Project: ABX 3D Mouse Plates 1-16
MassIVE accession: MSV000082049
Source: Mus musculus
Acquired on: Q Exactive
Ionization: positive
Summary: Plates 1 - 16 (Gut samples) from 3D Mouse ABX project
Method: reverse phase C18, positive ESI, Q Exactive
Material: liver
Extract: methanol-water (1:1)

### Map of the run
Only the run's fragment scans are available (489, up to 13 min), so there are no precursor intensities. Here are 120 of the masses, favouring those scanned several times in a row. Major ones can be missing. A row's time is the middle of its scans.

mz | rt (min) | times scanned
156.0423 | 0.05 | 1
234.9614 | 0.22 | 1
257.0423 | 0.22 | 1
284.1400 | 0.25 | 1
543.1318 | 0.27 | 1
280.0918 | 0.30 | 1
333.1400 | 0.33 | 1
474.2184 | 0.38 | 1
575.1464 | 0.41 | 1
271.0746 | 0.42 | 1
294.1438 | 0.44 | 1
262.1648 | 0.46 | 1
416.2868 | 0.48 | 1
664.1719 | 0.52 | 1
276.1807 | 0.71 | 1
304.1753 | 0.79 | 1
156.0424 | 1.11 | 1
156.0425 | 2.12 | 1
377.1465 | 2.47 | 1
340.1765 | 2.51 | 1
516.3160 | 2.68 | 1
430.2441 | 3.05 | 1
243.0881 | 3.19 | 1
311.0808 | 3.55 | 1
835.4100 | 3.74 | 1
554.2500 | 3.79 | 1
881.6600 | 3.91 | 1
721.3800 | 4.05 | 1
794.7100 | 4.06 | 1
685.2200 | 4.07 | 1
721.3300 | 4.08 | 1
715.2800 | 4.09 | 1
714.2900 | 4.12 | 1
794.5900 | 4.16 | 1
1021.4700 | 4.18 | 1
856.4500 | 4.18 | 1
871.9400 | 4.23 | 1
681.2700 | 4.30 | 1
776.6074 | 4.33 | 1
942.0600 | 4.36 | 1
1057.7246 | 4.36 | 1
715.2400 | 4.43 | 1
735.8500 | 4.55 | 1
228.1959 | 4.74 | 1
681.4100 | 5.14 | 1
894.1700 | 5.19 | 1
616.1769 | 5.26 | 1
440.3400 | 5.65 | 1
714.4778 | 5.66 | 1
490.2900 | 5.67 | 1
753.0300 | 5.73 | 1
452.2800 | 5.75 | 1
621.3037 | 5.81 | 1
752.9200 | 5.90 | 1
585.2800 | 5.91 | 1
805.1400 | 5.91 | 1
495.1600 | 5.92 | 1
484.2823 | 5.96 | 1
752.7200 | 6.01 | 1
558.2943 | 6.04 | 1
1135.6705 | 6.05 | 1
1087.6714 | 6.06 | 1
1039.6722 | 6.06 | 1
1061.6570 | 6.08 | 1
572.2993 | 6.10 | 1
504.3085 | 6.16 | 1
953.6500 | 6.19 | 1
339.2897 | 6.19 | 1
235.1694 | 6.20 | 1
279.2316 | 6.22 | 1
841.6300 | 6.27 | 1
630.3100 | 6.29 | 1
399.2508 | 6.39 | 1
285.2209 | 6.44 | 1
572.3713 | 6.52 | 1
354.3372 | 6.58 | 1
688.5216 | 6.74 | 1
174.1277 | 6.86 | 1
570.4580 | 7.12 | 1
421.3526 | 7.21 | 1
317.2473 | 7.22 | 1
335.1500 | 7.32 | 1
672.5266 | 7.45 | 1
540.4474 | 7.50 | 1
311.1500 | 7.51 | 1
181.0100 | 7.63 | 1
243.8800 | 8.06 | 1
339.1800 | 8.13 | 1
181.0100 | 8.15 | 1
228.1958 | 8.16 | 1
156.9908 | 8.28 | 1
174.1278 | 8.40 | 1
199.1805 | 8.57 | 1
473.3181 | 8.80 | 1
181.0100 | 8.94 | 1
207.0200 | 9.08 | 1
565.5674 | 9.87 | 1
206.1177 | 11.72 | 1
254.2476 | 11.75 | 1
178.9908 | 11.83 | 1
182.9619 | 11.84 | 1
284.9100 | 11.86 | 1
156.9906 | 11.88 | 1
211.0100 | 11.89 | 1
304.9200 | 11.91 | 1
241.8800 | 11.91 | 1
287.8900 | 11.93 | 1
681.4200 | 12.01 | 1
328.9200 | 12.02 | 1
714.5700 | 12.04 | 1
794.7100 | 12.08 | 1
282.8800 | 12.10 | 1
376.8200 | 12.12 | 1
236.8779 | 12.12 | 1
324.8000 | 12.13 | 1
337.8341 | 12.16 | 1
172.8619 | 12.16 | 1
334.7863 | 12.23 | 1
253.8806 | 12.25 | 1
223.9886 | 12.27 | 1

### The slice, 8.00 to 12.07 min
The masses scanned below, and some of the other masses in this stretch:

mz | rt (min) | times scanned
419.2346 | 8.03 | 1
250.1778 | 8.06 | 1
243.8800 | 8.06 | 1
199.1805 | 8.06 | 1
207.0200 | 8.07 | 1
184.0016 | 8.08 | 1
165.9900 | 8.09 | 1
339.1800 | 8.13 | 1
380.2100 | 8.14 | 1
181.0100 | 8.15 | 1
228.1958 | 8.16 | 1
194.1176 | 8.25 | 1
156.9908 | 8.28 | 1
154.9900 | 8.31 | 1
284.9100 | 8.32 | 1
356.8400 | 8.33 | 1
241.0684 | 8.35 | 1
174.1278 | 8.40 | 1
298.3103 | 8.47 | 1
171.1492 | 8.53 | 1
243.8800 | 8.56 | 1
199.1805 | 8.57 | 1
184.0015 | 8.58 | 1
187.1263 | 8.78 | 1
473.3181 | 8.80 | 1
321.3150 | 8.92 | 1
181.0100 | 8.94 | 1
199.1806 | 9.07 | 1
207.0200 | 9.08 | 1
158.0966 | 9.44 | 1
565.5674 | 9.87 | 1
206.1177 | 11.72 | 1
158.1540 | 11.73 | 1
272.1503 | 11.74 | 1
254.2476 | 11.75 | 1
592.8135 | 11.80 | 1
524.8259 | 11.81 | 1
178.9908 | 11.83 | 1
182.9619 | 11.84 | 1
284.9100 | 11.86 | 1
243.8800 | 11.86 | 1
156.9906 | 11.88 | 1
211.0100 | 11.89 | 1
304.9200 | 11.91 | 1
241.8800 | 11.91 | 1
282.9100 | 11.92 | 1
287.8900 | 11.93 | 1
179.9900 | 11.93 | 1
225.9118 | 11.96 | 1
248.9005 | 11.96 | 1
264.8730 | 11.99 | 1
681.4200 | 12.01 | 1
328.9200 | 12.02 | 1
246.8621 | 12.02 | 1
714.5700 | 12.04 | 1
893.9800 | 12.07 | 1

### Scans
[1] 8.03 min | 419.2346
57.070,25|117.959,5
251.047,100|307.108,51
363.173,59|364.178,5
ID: Tentatively CC(C)(C)c1ccc(OP(=O)(O)Oc2ccccc2C(C)(C)C)c(C(C)(C)C)c1 or a related isomer (C24H35O4P, [M+H]+). (p = 0.51). Likely class: Organic phosphoric acids and derivatives.
Peaks:
57.070: C4H9+
251.047: C12H12O4P+
307.108: C16H20O4P+
363.173: C20H28O4P+
Ranked candidates for C24H35O4P [M+H]+:
0.22 CC(C)(C)c1ccc(OP(=O)(O)Oc2ccccc2C(C)(C)C)c(C(C)(C)C)c1
0.05 CC(C)(C)c1ccc(OP(=O)(O)Oc2ccc(C(C)(C)C)cc2C(C)(C)C)cc1 (in silico)
0.73 none of these

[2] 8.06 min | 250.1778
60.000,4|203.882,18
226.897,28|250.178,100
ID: Composition C13H25NNaO2+; not identified further. Another ion of the same compound would help confirm this.

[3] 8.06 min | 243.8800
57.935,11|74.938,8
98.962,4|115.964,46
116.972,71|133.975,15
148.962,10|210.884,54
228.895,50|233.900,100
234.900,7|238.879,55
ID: Likely inorganic or metal-containing ion. (p = 0.80)

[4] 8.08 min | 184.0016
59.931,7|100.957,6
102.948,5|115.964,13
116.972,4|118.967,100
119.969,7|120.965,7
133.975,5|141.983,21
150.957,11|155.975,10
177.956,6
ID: Likely inorganic or metal-containing ion. (p = 0.80)

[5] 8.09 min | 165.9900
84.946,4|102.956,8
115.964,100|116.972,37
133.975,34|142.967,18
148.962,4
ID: Likely inorganic or metal-containing ion. (p = 0.80)

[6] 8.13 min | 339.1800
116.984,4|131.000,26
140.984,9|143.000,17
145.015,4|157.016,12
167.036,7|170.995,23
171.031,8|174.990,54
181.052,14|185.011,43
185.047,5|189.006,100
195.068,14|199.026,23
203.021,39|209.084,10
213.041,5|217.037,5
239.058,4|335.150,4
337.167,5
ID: Likely metal adduct ion. (p = 0.66)

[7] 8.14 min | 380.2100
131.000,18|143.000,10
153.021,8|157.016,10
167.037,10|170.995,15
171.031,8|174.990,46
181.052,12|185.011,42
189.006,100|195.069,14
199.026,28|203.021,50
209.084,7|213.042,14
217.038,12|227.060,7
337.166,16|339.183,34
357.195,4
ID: Likely metal adduct ion. (p = 0.87)

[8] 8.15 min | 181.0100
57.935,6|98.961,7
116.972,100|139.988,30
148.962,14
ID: Likely inorganic or metal-containing ion. (p = 0.80)

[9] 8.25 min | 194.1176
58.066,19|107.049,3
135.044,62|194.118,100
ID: Tentatively (4-carboxyphenyl)methyl-trimethylazanium, C[N+](C)(C)Cc1ccc(C(=O)O)cc1 (C11H16NO2, [M]+). (p = 0.58).
Peaks:
58.066: C3H8N+
107.049: C7H7O+
135.044: C8H7O2+
194.118: C11H16NO2+ (precursor)
Ranked candidates for C11H16NO2 [M]+:
0.58 (4-carboxyphenyl)methyl-trimethylazanium, C[N+](C)(C)Cc1ccc(C(=O)O)cc1
0.06 (3-carboxyphenyl)methyl-trimethylazanium, C[N+](C)(C)Cc1cccc(C(=O)O)c1
0.36 none of these

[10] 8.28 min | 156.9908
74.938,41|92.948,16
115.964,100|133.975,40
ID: Likely inorganic or metal-containing ion. (p = 0.80)

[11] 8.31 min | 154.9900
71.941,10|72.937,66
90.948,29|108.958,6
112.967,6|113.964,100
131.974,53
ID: Likely inorganic or metal-containing ion. (p = 0.80)

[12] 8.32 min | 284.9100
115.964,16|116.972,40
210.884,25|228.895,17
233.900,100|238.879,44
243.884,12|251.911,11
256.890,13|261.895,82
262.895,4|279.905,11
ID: Likely inorganic or metal-containing ion. (p = 0.80)

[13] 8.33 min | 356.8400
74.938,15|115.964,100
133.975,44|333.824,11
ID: Likely inorganic or metal-containing ion. (p = 0.80)

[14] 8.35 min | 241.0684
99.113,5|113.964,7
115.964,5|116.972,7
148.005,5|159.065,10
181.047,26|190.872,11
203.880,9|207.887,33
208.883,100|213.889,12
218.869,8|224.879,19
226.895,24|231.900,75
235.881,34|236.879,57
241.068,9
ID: Likely inorganic or metal-containing ion. (p = 0.80)

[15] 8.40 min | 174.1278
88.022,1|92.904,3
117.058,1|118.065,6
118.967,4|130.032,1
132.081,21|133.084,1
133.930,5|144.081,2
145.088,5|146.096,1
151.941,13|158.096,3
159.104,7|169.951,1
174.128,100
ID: [M+H]+ of C12H15N, probably 2,2,4-Trimethyl-1,2-dihydroquinoline, CC1=CC(C)(C)Nc2ccccc21. (p = 0.80).
Peaks:
118.065: C8H8N+
132.081: C9H10N+
144.081: C10H10N+
145.088: C10H11N+•
146.096: C10H12N+
158.096: C11H12N+
159.104: C11H13N+•
174.128: C12H16N+ (precursor)
Ranked candidates for C12H15N [M+H]+:
0.80 2,2,4-Trimethyl-1,2-dihydroquinoline, CC1=CC(C)(C)Nc2ccccc21
0.20 none of these

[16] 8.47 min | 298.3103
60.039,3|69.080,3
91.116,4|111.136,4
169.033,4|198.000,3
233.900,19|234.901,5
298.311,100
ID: Composition C19H40NO+; not identified further.

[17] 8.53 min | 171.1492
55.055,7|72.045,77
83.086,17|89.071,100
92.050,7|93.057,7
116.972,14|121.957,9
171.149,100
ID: Tentatively 3-Cyclohexyl-1,1-dimethylurea, CN(C)C(=O)NC1CCCCC1 (C9H18N2O, [M+H]+). (p = 0.58).
Peaks:
55.055: C4H7+
72.045: C3H6NO+
83.086: C6H11+
89.071: C3H9N2O+
92.050: C6H6N+
171.149: C9H19N2O+ (precursor)
Ranked candidates for C9H18N2O [M+H]+:
0.58 3-Cyclohexyl-1,1-dimethylurea, CN(C)C(=O)NC1CCCCC1
0.42 none of these

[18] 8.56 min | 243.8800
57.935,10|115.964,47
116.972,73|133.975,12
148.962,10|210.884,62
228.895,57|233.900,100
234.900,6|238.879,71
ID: Likely inorganic or metal-containing ion. (p = 0.80)

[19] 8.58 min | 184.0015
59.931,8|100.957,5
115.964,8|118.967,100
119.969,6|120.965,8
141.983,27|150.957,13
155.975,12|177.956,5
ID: Likely inorganic or metal-containing ion. (p = 0.80)

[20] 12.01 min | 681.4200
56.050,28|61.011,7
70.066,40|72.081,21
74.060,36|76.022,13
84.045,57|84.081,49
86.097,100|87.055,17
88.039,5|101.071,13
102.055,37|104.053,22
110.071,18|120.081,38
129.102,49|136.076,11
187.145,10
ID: By mass alone: 136.076 C8H10NO+, 129.102 C6H13N2O+, 120.081 C8H10N+, 110.071 C5H8N3+, 102.055 C4H8NO2+, 101.071 C4H9N2O+, 87.055 C3H7N2O+, 86.097 C5H12N+, 84.081 C5H10N+, 84.045 C4H6NO+, 74.060 C3H8NO+, 72.081 C4H10N+, 70.066 C4H8N+, 56.050 C3H6N+. Commonly read as 120.081 (phenylalanine immonium), 110.071 (histidine immonium), 86.097 (leucine or isoleucine immonium), though other structures fit.

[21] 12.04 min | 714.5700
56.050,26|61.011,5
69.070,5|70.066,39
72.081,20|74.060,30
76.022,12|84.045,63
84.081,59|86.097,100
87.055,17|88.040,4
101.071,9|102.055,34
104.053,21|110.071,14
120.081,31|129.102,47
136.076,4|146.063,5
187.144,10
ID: By mass alone: 129.102 C6H13N2O+, 120.081 C8H10N+, 110.071 C5H8N3+, 102.055 C4H8NO2+, 101.071 C4H9N2O+, 87.055 C3H7N2O+, 86.097 C5H12N+, 84.081 C5H10N+, 84.045 C4H6NO+, 74.060 C3H8NO+, 72.081 C4H10N+, 70.066 C4H8N+, 56.050 C3H6N+. Commonly read as 120.081 (phenylalanine immonium), 86.097 (leucine or isoleucine immonium), 84.081 (lysine or pipecolate immonium), though other structures fit.

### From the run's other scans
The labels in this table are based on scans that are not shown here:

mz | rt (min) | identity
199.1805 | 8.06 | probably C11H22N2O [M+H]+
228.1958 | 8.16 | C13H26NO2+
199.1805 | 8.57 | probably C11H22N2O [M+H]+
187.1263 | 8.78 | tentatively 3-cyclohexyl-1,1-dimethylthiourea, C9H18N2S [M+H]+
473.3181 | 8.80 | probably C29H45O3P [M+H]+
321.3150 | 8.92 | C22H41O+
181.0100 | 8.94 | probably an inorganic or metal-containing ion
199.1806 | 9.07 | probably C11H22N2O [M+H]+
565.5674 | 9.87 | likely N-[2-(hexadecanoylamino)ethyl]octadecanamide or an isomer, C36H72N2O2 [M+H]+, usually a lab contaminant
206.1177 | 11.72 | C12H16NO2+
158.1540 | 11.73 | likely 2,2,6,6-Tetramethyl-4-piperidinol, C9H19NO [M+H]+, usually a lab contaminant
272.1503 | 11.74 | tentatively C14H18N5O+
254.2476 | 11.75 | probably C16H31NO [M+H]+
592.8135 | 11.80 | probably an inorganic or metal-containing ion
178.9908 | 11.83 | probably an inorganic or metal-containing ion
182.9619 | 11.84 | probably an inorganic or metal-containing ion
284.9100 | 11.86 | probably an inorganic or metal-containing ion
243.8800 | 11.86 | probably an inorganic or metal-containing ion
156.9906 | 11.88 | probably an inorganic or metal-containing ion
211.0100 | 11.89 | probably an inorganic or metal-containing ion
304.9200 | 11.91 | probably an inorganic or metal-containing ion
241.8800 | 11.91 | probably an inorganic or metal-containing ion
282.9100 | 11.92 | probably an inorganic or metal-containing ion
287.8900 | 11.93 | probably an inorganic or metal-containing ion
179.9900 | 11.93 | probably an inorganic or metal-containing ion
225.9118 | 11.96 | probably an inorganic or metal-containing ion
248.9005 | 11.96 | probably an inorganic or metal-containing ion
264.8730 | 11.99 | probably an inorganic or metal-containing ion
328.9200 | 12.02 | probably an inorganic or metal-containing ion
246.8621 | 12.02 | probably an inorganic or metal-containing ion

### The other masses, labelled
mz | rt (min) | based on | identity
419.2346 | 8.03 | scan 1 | tentatively CC(C)(C)c1ccc(OP(=O)(O)Oc2ccccc2C(C)(C)C)c(C(C)(C)C)c1 or an isomer, C24H35O4P [M+H]+, usually a lab contaminant
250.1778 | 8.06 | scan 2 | probably C13H25NNaO2+
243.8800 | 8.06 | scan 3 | probably an inorganic or metal-containing ion
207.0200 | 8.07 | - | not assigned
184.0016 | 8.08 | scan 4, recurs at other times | probably an inorganic or metal-containing ion (perhaps background, or a peak's tail)
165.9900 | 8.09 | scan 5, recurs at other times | probably an inorganic or metal-containing ion (perhaps background, or a peak's tail)
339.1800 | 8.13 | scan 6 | probably a metal adduct ion
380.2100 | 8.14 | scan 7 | probably a metal adduct ion
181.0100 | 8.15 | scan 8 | probably an inorganic or metal-containing ion
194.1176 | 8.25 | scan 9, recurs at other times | tentatively (4-carboxyphenyl)methyl-trimethylazanium, C11H16NO2 [M]+, usually a lab contaminant (perhaps background, or a peak's tail)
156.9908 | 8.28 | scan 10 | probably an inorganic or metal-containing ion
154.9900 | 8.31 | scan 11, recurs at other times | probably an inorganic or metal-containing ion (perhaps background, or a peak's tail)
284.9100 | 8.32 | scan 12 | probably an inorganic or metal-containing ion
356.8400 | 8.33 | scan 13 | probably an inorganic or metal-containing ion
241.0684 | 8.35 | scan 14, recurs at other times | probably an inorganic or metal-containing ion (perhaps background, or a peak's tail)
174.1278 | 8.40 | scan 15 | likely 2,2,4-Trimethyl-1,2-dihydroquinoline, C12H15N [M+H]+, usually a lab contaminant
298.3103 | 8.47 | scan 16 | probably C19H40NO+
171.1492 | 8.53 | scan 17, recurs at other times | tentatively 3-Cyclohexyl-1,1-dimethylurea, C9H18N2O [M+H]+ (perhaps background, or a peak's tail)
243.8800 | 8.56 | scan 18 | probably an inorganic or metal-containing ion
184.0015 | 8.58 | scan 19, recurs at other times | probably an inorganic or metal-containing ion (perhaps background, or a peak's tail)
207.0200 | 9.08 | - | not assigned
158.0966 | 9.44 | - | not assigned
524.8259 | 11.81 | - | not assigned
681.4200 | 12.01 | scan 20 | not assigned
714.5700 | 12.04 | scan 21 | not assigned
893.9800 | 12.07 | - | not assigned